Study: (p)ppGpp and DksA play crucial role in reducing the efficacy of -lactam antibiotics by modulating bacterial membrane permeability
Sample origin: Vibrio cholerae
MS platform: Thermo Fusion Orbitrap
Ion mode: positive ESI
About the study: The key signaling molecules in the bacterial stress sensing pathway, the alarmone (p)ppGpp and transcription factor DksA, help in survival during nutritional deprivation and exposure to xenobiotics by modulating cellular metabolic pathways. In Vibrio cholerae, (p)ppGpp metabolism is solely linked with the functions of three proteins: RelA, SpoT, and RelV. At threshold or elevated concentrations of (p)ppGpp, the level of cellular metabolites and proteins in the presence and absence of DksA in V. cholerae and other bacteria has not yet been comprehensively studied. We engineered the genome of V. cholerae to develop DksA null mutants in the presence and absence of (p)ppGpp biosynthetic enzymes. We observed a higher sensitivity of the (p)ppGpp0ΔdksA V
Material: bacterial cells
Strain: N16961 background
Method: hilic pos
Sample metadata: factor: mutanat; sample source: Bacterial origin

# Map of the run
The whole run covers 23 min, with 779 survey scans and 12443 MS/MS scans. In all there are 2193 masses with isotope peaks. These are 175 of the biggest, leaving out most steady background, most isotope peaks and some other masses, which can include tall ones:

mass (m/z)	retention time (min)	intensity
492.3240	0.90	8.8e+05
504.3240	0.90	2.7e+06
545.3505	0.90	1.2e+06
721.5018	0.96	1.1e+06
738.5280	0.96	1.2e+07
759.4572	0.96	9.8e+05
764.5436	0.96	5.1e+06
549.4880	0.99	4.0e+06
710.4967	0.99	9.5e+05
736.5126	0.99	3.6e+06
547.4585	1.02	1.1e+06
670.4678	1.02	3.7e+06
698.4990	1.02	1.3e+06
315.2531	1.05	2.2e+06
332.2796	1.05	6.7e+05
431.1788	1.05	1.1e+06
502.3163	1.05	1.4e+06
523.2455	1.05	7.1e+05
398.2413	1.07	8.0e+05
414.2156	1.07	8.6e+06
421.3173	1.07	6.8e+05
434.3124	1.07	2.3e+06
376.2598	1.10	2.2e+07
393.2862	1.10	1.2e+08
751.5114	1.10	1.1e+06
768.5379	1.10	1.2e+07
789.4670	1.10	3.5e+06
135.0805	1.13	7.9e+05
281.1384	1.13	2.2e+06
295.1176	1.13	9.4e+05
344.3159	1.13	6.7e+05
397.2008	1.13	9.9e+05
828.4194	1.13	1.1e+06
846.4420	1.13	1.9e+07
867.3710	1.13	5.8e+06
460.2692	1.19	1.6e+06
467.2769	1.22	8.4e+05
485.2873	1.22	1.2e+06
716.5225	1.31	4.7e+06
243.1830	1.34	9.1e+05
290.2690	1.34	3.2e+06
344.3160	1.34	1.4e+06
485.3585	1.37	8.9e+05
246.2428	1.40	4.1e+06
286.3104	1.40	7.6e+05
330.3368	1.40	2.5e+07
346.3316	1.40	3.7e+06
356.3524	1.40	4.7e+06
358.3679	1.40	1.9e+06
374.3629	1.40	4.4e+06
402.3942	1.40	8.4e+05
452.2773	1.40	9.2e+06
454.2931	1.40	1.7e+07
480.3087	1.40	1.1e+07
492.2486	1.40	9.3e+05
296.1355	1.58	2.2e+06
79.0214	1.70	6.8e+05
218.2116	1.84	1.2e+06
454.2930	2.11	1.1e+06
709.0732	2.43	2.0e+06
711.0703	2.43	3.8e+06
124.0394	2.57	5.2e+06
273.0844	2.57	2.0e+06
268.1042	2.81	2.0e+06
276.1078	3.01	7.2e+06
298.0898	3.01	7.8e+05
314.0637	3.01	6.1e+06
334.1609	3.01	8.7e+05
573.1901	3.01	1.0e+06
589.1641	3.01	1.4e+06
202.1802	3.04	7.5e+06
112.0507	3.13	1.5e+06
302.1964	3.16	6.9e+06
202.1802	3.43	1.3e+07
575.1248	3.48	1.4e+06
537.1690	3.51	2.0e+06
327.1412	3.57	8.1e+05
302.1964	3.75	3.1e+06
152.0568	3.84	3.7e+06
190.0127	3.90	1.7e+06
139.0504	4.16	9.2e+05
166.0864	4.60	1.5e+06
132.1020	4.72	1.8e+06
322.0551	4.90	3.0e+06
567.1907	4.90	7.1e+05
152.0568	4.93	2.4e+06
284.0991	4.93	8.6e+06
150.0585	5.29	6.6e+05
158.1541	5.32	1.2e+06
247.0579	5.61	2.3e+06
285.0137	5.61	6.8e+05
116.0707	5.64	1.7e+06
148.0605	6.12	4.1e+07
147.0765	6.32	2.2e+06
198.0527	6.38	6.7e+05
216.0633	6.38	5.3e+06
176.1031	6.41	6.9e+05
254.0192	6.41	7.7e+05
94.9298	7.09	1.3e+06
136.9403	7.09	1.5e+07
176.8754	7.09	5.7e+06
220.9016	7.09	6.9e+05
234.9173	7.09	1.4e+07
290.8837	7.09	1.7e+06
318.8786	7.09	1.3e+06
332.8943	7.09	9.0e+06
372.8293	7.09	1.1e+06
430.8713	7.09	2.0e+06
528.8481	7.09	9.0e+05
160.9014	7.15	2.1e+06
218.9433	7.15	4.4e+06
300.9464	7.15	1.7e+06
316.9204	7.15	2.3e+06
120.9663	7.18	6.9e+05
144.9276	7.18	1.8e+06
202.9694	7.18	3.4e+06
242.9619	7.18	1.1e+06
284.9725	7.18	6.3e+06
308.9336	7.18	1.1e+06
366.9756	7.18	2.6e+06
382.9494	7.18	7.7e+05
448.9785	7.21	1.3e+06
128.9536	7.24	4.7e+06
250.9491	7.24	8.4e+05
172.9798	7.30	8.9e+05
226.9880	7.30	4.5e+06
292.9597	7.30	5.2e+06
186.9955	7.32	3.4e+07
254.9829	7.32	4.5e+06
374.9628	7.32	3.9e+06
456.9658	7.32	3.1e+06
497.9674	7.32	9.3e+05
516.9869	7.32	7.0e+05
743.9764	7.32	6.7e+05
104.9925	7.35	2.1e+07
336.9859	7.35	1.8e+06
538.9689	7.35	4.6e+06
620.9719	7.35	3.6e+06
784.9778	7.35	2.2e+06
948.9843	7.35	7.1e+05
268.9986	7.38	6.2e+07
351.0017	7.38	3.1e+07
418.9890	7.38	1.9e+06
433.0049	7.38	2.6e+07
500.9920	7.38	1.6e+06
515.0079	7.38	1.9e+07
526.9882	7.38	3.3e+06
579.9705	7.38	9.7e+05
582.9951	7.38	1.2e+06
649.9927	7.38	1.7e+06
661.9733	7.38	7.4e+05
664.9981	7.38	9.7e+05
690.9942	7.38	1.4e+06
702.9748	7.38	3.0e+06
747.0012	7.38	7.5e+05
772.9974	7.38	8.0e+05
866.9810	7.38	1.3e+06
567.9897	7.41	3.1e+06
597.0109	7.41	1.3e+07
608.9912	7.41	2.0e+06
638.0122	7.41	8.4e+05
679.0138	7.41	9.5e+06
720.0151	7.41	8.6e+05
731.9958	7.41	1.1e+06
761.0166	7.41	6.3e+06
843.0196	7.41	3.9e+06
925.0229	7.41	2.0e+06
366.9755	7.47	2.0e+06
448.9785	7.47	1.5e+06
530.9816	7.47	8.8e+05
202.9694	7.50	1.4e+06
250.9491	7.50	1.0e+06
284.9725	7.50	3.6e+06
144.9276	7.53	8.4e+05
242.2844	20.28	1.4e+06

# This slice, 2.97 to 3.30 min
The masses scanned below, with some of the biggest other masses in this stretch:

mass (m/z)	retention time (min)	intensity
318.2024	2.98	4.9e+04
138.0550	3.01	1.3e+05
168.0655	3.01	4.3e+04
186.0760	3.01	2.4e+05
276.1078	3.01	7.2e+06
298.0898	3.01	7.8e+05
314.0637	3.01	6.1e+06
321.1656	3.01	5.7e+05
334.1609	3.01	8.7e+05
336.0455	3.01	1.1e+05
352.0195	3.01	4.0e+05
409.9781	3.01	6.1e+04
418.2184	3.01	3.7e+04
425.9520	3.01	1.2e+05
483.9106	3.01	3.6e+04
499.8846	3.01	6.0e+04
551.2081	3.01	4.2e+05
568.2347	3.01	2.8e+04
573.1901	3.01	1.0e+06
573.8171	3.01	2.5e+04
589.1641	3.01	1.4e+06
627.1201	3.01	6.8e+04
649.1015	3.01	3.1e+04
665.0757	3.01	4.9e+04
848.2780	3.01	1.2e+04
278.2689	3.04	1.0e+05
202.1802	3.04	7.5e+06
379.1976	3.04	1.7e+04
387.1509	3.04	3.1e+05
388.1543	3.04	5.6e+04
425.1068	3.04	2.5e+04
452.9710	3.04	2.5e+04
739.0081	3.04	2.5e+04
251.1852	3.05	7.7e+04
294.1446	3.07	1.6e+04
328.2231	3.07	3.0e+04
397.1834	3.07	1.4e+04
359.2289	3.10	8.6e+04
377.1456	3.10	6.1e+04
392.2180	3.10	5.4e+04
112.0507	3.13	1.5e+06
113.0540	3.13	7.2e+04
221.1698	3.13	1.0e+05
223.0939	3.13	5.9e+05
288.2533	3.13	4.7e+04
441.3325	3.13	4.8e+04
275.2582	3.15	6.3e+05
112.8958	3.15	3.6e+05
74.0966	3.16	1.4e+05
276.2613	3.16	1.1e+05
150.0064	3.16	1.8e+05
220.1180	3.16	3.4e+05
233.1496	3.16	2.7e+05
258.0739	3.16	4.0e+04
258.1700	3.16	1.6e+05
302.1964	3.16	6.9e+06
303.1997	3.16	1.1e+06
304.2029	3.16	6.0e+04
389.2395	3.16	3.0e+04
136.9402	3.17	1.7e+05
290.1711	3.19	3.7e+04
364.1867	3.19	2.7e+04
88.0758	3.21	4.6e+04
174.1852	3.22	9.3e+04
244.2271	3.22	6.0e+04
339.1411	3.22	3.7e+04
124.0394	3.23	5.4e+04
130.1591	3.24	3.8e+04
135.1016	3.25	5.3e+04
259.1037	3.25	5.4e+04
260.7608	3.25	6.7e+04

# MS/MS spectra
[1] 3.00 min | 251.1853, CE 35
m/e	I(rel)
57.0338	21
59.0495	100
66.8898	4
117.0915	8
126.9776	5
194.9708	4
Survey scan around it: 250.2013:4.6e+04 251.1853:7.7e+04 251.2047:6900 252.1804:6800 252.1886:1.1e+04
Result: Tentatively Tetrapropylene glycol, CC(O)COC(C)COC(C)COC(C)CO or a related isomer (C12H26O5, [M+H]+). Class: Organooxygen compounds.
Candidates for C12H26O5 [M+H]+, with the chance of each: Tetrapropylene glycol, CC(O)COC(C)COC(C)COC(C)CO (38%); CC(O)COCC(C)OC(C)COCC(C)O (7%); 1-[2-[2-(2-hydroxypropoxy)propoxy]propoxy]propan-2-ol, CC(O)COCC(C)OCC(C)OCC(C)O (6%); 3-[3-[3-(3-hydroxypropoxy)propoxy]propoxy]propan-1-ol, OCCCOCCCOCCCOCCCO (4%); other (45%)
Annotated peaks: 57.0338: C3H5O+; 59.0495: C3H7O+; 117.0915: C6H13O2+

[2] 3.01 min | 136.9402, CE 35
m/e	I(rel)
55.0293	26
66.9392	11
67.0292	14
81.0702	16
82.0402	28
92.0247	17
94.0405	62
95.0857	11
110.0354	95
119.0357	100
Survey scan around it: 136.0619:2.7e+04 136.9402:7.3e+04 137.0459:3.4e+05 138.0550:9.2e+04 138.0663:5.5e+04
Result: Unassigned. The spectrum may be mixed.

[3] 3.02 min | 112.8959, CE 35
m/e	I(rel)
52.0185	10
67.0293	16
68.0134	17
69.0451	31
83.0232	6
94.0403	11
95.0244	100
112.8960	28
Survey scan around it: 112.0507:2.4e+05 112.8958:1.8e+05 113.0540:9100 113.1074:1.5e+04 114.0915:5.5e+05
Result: Unassigned.

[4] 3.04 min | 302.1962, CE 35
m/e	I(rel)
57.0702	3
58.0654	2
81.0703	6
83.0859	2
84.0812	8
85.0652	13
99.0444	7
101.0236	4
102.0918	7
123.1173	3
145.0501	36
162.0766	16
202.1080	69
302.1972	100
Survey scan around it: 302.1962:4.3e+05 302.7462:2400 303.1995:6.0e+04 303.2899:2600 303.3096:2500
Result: [M+H]+ of C15H27NO5, probably CC1(C)CC(O)CC(C)(C)N1CCOC(=O)CCC(=O)O.
Candidates for C15H27NO5 [M+H]+, with the chance of each: CC1(C)CC(O)CC(C)(C)N1CCOC(=O)CCC(=O)O (72%); other (28%)
Annotated peaks: 57.0702: C4H9+; 81.0703: C6H9+; 84.0812: C5H10N+ tetrahydropyridinium (piperidine type); 85.0652: C5H9O+; 99.0444: C5H7O2+; 101.0236: C4H5O3+ (*C(=O)CCC(=O)O); 102.0918: C5H12NO+; 123.1173: C9H15+; 145.0501: C6H9O4+ (*CCOC(=O)CCC(=O)O); 162.0766: C6H12NO4+; 202.1080: C9H16NO4+; 302.1972: C15H28NO5+ precursor

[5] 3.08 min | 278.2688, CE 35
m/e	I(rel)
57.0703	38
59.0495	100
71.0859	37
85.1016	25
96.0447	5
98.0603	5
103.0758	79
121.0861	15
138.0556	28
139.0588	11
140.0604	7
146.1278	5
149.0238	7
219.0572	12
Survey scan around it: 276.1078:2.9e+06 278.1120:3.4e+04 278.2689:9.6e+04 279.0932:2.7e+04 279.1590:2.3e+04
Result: Tentatively 1-[2-(2-methoxyethoxy)ethoxy]decane, CCCCCCCCCCOCCOCCOC or a related isomer (C15H32O3, [M+NH4]+).
Annotated peaks: 57.0703: C4H9+; 59.0495: C3H7O+; 71.0859: C5H11+; 85.1016: C6H13+; 103.0758: C5H11O2+; 121.0861: C5H13O3+

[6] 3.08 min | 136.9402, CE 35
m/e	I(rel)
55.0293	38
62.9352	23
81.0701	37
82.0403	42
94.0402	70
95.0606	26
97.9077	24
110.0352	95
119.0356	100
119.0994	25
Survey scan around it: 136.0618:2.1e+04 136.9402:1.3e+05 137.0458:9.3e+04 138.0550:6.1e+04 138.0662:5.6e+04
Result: Unknown.

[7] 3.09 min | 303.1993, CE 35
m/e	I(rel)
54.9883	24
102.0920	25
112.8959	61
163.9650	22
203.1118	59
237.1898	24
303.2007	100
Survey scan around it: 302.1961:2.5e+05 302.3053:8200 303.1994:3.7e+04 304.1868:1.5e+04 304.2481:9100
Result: The ion is C15H28NO5+. What was isolated is the M+1 isotope of that ion.

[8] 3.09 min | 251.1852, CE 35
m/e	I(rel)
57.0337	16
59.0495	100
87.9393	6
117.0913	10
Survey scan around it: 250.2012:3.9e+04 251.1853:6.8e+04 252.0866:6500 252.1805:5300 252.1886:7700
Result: Tentatively Tetrapropylene glycol, CC(O)COC(C)COC(C)COC(C)CO or a related isomer (C12H26O5, [M+H]+). Class: Organooxygen compounds.
Candidates for C12H26O5 [M+H]+, with the chance of each: Tetrapropylene glycol, CC(O)COC(C)COC(C)COC(C)CO (39%); CC(O)COCC(C)OC(C)COCC(C)O (7%); 1-[2-[2-(2-hydroxypropoxy)propoxy]propoxy]propan-2-ol, CC(O)COCC(C)OCC(C)OCC(C)O (6%); 3-[3-[3-(3-hydroxypropoxy)propoxy]propoxy]propan-1-ol, OCCCOCCCOCCCOCCCO (4%); other (44%)
Annotated peaks: 57.0337: C3H5O+; 59.0495: C3H7O+; 117.0913: C6H13O2+

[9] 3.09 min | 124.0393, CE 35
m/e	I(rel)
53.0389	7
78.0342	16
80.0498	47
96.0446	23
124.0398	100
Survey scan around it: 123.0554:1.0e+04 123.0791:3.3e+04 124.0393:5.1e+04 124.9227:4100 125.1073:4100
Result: [M+H]+ of C6H5NO2; best candidate, uncertain: nicotinic acid, O=C(O)c1cccnc1. Class: Pyridines and derivatives.
Candidates for C6H5NO2 [M+H]+, with the chance of each: nicotinic acid, O=C(O)c1cccnc1 (60%); Isonicotinic acid, O=C(O)c1ccncc1 (18%); other (22%)
Annotated peaks: 53.0389: C4H5+ (C2HNO2 lost); 78.0342: C5H4N+ (CH2O2 lost); 80.0498: C5H6N+ (CO2 lost); 96.0446: C5H6NO+ (CO lost); 124.0398: C6H6NO2+ precursor

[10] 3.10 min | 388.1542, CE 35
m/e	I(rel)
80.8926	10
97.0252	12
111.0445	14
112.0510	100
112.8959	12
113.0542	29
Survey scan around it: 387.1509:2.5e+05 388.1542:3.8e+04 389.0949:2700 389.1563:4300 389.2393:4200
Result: Tentative formulas, best first: C16H26N3O6S+ 0.10.

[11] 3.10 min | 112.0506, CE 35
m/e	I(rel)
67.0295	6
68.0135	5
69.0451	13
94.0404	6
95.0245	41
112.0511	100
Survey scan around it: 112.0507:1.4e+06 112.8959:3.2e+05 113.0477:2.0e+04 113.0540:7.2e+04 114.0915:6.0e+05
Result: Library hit: Cytosine; C4H5N3O; [M+H]+; N=c1ccnc(O)[nH]1. Compound class: Organoheterocyclic compounds > Diazines.
Annotated peaks: 67.0295: C3H3N2+ (CH3NO lost); 68.0135: C3H2NO+ (CH4N2 lost); 69.0451: C3H5N2+ (HNCO lost); 94.0404: C4H4N3+ (H2O lost); 95.0245: C4H3N2O+ (NH3 lost); 112.0511: C4H6N3O+ precursor

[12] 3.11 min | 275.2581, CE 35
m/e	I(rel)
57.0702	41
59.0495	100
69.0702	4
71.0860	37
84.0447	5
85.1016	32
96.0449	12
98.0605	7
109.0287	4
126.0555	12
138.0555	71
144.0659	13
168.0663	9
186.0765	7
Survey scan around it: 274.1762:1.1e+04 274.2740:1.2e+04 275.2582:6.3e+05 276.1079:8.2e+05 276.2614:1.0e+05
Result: Likely formula C16H34O3 ([M+H]+, ion C16H35O3+).
Candidates for C16H34O3 [M+H]+, with the chance of each: 1-(1-decoxypropan-2-yloxy)propan-2-ol, CCCCCCCCCCOCC(C)OCC(C)O (34%); 2-(2-decoxypropoxy)propan-1-ol, CCCCCCCCCCOC(C)COC(C)CO (6%); other (60%)
Annotated peaks: 57.0702: C4H9+; 59.0495: C3H7O+; 71.0860: C5H11+; 85.1016: C6H13+

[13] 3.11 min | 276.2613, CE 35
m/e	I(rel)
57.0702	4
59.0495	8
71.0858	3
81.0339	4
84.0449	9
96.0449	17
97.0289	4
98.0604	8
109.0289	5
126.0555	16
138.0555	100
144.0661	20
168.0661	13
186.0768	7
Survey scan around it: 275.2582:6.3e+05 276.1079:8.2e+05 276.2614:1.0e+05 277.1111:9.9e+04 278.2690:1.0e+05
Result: Best ion formula, uncertain: C16H35O3+. What was isolated is the M+1 isotope of that ion. The spectrum may be mixed.

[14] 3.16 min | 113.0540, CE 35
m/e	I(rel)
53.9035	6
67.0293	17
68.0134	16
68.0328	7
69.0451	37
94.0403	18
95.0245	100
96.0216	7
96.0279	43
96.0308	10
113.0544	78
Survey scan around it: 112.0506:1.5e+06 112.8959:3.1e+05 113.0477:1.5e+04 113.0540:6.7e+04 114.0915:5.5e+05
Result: [M+H]+ of C4H5N3O, probably Cytosine, N=c1ccnc(O)[nH]1. Class: Diazines. What was isolated is the M+1 isotope of that ion. The spectrum may be mixed.

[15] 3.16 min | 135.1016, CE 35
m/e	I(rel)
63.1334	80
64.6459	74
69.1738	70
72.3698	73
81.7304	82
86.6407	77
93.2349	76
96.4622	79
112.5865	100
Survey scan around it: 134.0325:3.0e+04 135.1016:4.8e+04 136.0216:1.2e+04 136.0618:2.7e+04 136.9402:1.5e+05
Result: The ion is C6H15O3+. A better scan would help confirm this. Much of the strong signal is not assigned to this ion.

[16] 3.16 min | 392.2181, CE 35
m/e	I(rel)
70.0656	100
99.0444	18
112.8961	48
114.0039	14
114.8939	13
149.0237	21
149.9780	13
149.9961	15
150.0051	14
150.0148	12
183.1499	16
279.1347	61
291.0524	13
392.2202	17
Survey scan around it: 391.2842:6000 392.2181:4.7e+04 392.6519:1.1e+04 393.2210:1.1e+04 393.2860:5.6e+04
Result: Best ion formula, uncertain: C20H30N3O5+.
Candidates for C20H29N3O5 [M+H]+, with the chance of each: Ile-Pro-Tyr, CCC(C)C(N)C(=O)N1CCCC1C(=O)NC(Cc1ccc(O)cc1)C(=O)O (35%); Leu-Pro-Tyr, CC(C)CC(N)C(=O)N1CCCC1C(=O)NC(Cc1ccc(O)cc1)C(=O)O (4%); other (61%)
Annotated peaks: 70.0656: C4H8N+; 99.0444: C5H7O2+; 149.0237: C8H5O3+; 183.1499: C10H19N2O+; 279.1347: C14H19N2O4+; 392.2202: C20H30N3O5+ precursor

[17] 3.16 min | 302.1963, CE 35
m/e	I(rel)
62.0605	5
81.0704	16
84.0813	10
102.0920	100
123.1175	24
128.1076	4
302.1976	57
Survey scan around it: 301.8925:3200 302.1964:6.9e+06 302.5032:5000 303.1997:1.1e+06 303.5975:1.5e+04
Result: [M+H]+ of C15H27NO5; best candidate, uncertain: CC1(C)CC(OC(=O)CCC(=O)O)CC(C)(C)N1CCO.
Candidates for C15H27NO5 [M+H]+, with the chance of each: CC1(C)CC(OC(=O)CCC(=O)O)CC(C)(C)N1CCO (65%); CC1(C)CC(O)CC(C)(C)N1CCOC(=O)CCC(=O)O (5%); CCON1C(C)(C)CC(OC(=O)CCC(=O)O)CC1(C)C (4%); CC(O)N1C(C)(C)CC(OC(=O)CCC(=O)O)CC1(C)C (3%); other (23%)
Annotated peaks: 62.0605: C2H8NO+; 81.0704: C6H9+; 84.0813: C5H10N+; 102.0920: C5H12NO+; 123.1175: C9H15+; 128.1076: C7H14NO+; 302.1976: C15H28NO5+ precursor

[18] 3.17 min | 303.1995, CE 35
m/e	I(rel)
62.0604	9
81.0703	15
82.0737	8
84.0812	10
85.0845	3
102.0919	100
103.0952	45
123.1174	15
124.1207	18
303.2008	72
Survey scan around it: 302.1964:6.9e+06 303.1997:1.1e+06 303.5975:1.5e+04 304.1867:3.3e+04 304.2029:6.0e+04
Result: [M+H]+ of C15H27NO5; best candidate, uncertain: CC1(C)CC(OC(=O)CCC(=O)O)CC(C)(C)N1CCO. What was isolated is the M+1 isotope of that ion.

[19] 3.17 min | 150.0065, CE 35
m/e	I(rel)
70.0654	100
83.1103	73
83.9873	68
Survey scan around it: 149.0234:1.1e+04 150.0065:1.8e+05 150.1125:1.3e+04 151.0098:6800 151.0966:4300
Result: Appears at about the same time as scan 11, and together they fit one molecule, C4H5N3O, as [M+H]+ there and [M+K]+ here. So this ion is probably C4H5KN3O+.

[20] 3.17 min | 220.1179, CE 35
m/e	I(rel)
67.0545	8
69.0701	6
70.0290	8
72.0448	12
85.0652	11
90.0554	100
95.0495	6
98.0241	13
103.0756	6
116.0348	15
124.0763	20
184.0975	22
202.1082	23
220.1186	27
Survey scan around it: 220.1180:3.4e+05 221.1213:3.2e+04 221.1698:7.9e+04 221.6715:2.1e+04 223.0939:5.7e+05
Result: [M+H]+ of pantothenic acid (C9H17NO5); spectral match. CC(C)(CO)C(O)C(=O)NCCC(=O)O. Belongs to Organooxygen compounds.
Annotated peaks: 67.0545: C5H7+; 69.0701: C5H9+; 70.0290: C3H4NO+; 72.0448: C3H6NO+; 85.0652: C5H9O+; 90.0554: C3H8NO2+; 95.0495: C6H7O+; 98.0241: C4H4NO2+; 103.0756: C5H11O2+ (*C(O)C(C)(C)CO); 116.0348: C4H6NO3+ (*C(=O)NCCC(=O)O); 124.0763: C7H10NO+; 184.0975: C9H14NO3+ (2 H2O lost); 202.1082: C9H16NO4+ (H2O lost); 220.1186: C9H18NO5+ precursor

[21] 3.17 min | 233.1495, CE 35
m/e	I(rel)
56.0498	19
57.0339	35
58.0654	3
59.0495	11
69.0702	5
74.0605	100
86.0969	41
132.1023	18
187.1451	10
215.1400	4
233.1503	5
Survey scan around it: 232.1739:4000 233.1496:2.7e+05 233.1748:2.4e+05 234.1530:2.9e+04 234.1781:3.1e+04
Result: Likely formula C10H20N2O4 ([M+H]+, ion C10H21N2O4+). Class: Carboxylic acids and derivatives.
Annotated peaks: 56.0498: C3H6N+; 57.0339: C3H5O+; 59.0495: C3H7O+; 69.0702: C5H9+; 74.0605: C3H8NO+; 86.0969: C5H12N+; 132.1023: C6H14NO2+; 187.1451: C9H19N2O2+ (CH2O2 lost); 233.1503: C10H21N2O4+ precursor

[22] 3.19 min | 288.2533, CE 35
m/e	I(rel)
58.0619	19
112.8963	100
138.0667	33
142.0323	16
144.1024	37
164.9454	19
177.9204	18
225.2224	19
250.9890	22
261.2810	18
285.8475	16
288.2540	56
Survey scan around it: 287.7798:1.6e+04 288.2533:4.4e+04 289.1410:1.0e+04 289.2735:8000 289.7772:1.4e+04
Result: Best ion formula, uncertain: C16H34NO3+. Much of the strong signal is not assigned to this ion.

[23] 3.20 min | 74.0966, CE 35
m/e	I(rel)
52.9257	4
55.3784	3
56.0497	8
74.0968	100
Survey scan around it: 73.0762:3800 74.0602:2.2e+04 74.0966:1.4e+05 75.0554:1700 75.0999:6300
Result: The ion is C4H12N+. A better scan would help confirm this.

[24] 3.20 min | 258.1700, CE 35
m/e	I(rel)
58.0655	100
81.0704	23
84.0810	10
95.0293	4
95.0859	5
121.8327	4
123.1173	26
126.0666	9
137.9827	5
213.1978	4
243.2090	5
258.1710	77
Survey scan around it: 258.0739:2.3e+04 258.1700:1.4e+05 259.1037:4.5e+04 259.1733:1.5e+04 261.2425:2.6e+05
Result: Likely formula C13H23NO4 ([M+H]+, ion C13H24NO4+).
Candidates for C13H23NO4 [M+H]+, with the chance of each: 4-oxo-4-(2,2,6,6-tetramethylpiperidin-4-yl)oxybutanoic acid, CC1(C)CC(OC(=O)CCC(=O)O)CC(C)(C)N1 (23%); COC(=O)CC(=O)OC1CC(C)(C)NC(C)(C)C1 (7%); other (70%)
Annotated peaks: 58.0655: C3H8N+; 81.0704: C6H9+; 84.0810: C5H10N+; 95.0859: C7H11+; 123.1173: C9H15+; 258.1710: C13H24NO4+ precursor

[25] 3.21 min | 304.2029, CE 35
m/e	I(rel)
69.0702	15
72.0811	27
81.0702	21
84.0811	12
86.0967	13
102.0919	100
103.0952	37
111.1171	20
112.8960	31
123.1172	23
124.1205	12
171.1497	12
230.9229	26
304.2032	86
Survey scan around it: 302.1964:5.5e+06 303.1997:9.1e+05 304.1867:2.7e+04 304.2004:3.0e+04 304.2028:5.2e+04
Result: Likely formula C15H27NO5 ([M+H]+, ion C15H28NO5+). What was isolated is the M+2 isotope of that ion. The spectrum may be mixed.

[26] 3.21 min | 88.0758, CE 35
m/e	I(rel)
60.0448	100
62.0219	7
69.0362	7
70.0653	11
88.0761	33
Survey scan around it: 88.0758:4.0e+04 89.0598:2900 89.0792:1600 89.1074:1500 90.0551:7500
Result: Likely formula C4H9NO ([M+H]+, ion C4H10NO+).
Annotated peaks: 60.0448: C2H6NO+ (C2H4 lost); 70.0653: C4H8N+ (H2O lost); 88.0761: C4H10NO+ precursor

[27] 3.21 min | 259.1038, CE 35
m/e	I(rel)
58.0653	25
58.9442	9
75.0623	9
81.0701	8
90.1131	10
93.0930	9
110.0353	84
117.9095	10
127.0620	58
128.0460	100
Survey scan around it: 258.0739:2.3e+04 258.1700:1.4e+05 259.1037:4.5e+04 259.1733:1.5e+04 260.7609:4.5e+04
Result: [M+H]+ of C9H14N4O5, probably Acadesine, NC(=O)c1ncn(C2OC(CO)C(O)C2O)c1N. Class: Purine nucleosides.
Candidates for C9H14N4O5 [M+H]+, with the chance of each: Acadesine, NC(=O)c1ncn(C2OC(CO)C(O)C2O)c1N (82%); other (18%)
Annotated peaks: 58.0653: C3H8N+; 81.0701: C6H9+; 110.0353: C4H4N3O+; 127.0620: C4H7N4O+ (*n1cnc(C(N)=O)c1N); 128.0460: C4H6N3O2+

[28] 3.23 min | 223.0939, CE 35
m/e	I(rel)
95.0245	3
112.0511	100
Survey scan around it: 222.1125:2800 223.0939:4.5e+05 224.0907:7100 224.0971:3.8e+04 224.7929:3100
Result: Appears at about the same time as scan 11, and together they fit one molecule, C4H5N3O, as [M+H]+ there and [2M+H]+ here. The ion is then C8H11N6O2+.
Annotated peaks: 112.0511: C4H6N3O+

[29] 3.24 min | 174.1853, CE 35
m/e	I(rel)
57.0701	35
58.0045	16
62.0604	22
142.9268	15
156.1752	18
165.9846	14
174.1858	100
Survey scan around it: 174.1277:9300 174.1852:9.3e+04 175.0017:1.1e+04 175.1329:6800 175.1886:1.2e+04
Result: Likely formula C10H23NO ([M+H]+, ion C10H24NO+).
Candidates for C10H23NO [M+H]+, with the chance of each: 2-(dibutylamino)ethanol, CCCCN(CCO)CCCC (44%); 10-aminodecan-2-ol, CC(O)CCCCCCCCN (in silico) (3%); other (53%)
Annotated peaks: 57.0701: C4H9+; 62.0604: C2H8NO+; 156.1752: C10H22N+ (H2O lost); 174.1858: C10H24NO+ precursor

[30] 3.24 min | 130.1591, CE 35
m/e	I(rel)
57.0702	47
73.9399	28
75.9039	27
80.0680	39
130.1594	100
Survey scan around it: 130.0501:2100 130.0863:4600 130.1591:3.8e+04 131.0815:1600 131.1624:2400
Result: The ion is C8H20N+.

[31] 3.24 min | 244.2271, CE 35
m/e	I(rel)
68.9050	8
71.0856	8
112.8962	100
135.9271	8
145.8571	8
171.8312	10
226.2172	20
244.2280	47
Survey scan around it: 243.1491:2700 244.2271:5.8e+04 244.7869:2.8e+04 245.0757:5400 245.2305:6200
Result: Best ion formula, uncertain: C14H30NO2+. Much of the strong signal is not assigned to this ion.

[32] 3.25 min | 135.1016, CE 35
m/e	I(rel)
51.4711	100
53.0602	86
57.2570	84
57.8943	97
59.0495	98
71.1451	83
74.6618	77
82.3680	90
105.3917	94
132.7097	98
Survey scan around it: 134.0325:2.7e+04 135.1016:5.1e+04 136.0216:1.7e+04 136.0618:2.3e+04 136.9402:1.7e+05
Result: Likely formula C6H14O3 ([M+H]+, ion C6H15O3+). Much of the strong signal is not assigned to this ion.

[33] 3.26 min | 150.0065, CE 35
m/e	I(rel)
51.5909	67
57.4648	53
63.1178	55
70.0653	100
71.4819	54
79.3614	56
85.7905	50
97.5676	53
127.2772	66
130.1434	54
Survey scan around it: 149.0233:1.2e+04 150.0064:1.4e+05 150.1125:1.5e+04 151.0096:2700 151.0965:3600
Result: Appears at about the same time as scan 11, and the two masses fit one molecule, C4H5N3O, as [M+H]+ there and [M+K]+ here. So this ion is probably C4H5KN3O+.

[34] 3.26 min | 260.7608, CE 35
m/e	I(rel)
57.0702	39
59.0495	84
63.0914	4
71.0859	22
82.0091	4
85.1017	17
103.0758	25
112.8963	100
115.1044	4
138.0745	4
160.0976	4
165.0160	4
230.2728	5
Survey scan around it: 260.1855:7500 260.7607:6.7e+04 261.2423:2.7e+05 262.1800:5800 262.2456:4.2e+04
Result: No annotation. The spectrum may be mixed.

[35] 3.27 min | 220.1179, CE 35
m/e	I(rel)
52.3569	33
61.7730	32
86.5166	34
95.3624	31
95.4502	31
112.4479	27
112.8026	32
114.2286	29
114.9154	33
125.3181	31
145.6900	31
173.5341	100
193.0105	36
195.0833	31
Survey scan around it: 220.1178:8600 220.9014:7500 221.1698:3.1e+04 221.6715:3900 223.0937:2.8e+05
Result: Best ion formula, uncertain: C9H18NO5+. Much of the strong signal is not assigned to this ion.

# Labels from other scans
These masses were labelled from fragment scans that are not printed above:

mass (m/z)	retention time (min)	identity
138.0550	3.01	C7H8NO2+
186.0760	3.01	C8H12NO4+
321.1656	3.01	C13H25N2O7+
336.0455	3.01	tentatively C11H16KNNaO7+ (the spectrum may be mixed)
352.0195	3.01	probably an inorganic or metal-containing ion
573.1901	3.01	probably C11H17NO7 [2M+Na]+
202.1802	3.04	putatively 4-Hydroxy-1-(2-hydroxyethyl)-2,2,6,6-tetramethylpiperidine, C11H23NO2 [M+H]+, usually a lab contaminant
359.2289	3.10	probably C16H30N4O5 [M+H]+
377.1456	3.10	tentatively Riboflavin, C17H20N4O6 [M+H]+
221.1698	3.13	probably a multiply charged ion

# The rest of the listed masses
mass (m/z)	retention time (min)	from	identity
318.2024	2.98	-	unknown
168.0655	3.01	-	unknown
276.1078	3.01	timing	probably [M+H]+ of the molecule that gives 573.1901 (C11H17NO7)
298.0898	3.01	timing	probably [M+Na]+ of the molecule that gives 573.1901 (C11H17NO7)
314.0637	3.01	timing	probably [M+K]+ of the molecule that gives 573.1901 (C11H17NO7)
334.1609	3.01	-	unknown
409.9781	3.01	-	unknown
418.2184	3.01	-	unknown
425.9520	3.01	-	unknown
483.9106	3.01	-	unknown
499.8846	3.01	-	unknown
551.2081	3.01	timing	probably [2M+H]+ of the molecule that gives 573.1901 (C11H17NO7)
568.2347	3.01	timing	probably [2M+NH4]+ of the molecule that gives 573.1901 (C11H17NO7)
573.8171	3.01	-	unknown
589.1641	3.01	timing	probably [2M+K]+ of the molecule that gives 573.1901 (C11H17NO7)
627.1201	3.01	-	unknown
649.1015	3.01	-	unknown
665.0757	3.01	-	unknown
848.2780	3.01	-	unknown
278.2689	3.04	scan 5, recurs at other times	tentatively 1-[2-(2-methoxyethoxy)ethoxy]decane or an isomer, C15H32O3 [M+NH4]+, usually a lab contaminant (perhaps background, or a peak's tail)
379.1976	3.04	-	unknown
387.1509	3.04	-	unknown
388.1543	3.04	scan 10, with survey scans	probably an isotope peak of 387.1509
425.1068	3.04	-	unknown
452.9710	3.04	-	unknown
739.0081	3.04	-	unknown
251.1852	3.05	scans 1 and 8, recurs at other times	tentatively Tetrapropylene glycol or an isomer, C12H26O5 [M+H]+, usually a lab contaminant (perhaps background, or a peak's tail)
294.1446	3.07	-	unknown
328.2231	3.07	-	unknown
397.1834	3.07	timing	probably [M+K]+ of the molecule that gives 359.2289 (C16H30N4O5)
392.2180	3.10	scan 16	tentatively C20H30N3O5+
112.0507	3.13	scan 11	putatively Cytosine, C4H5N3O [M+H]+
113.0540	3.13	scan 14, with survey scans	probably an isotope peak of 112.0507
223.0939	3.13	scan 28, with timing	probably [2M+H]+ of the molecule that gives 112.0507 (putatively Cytosine)
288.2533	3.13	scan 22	tentatively C16H34NO3+ (the spectrum may be mixed)
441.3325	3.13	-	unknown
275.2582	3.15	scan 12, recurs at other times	probably C16H34O3 [M+H]+ (perhaps background, or a peak's tail)
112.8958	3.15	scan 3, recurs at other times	unknown (perhaps background, or a peak's tail)
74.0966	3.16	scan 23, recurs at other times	probably C4H12N+ (perhaps background, or a peak's tail)
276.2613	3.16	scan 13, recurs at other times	perhaps an isotope peak of C16H35O3+ (perhaps background, or a peak's tail)
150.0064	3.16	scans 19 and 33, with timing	probably [M+K]+ of the molecule that gives 112.0507 (putatively Cytosine)
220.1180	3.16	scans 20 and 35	putatively pantothenic acid, C9H17NO5 [M+H]+
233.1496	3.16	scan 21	probably C10H20N2O4 [M+H]+
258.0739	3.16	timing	probably [M+K]+ of the molecule that gives 220.1180 (putatively pantothenic acid)
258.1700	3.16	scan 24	probably C13H23NO4 [M+H]+
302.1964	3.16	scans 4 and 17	likely CC1(C)CC(O)CC(C)(C)N1CCOC(=O)CCC(=O)O, C15H27NO5 [M+H]+, usually a lab contaminant
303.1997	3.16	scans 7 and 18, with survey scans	probably an isotope peak of 302.1964
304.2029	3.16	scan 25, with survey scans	probably an isotope peak of 302.1964
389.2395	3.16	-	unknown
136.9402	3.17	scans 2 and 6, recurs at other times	unknown (perhaps background, or a peak's tail)
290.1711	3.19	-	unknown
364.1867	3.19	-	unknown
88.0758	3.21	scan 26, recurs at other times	probably C4H9NO [M+H]+ (perhaps background, or a peak's tail)
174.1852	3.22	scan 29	probably C10H23NO [M+H]+
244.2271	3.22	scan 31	tentatively C14H30NO2+ (the spectrum may be mixed)
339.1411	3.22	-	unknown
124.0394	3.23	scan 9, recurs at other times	tentatively nicotinic acid, C6H5NO2 [M+H]+ (perhaps background, or a peak's tail)
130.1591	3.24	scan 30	probably C8H20N+
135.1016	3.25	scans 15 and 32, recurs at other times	probably C6H14O3 [M+H]+ (the spectrum may be mixed) (perhaps background, or a peak's tail)
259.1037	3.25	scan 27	likely Acadesine, C9H14N4O5 [M+H]+
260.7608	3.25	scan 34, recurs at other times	unknown (perhaps background, or a peak's tail)

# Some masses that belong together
- At 3.01 min, 7 masses probably come from one molecule, C11H17NO7: 573.1901 [2M+Na]+, 276.1078 [M+H]+, 298.0898 [M+Na]+, 314.0637 [M+K]+, 551.2081 [2M+H]+, 568.2347 [2M+NH4]+ and 589.1641 [2M+K]+.
- At 3.10 min, 2 masses probably come from one molecule, C16H30N4O5: 359.2289 [M+H]+ and 397.1834 [M+K]+.
- At 3.13 min, 3 masses probably come from one molecule, putatively Cytosine (C4H5N3O): 112.0507 [M+H]+, 150.0064 [M+K]+ and 223.0939 [2M+H]+.
- At 3.16 min, 2 masses probably come from one molecule, putatively pantothenic acid (C9H17NO5): 220.1180 [M+H]+ and 258.0739 [M+K]+.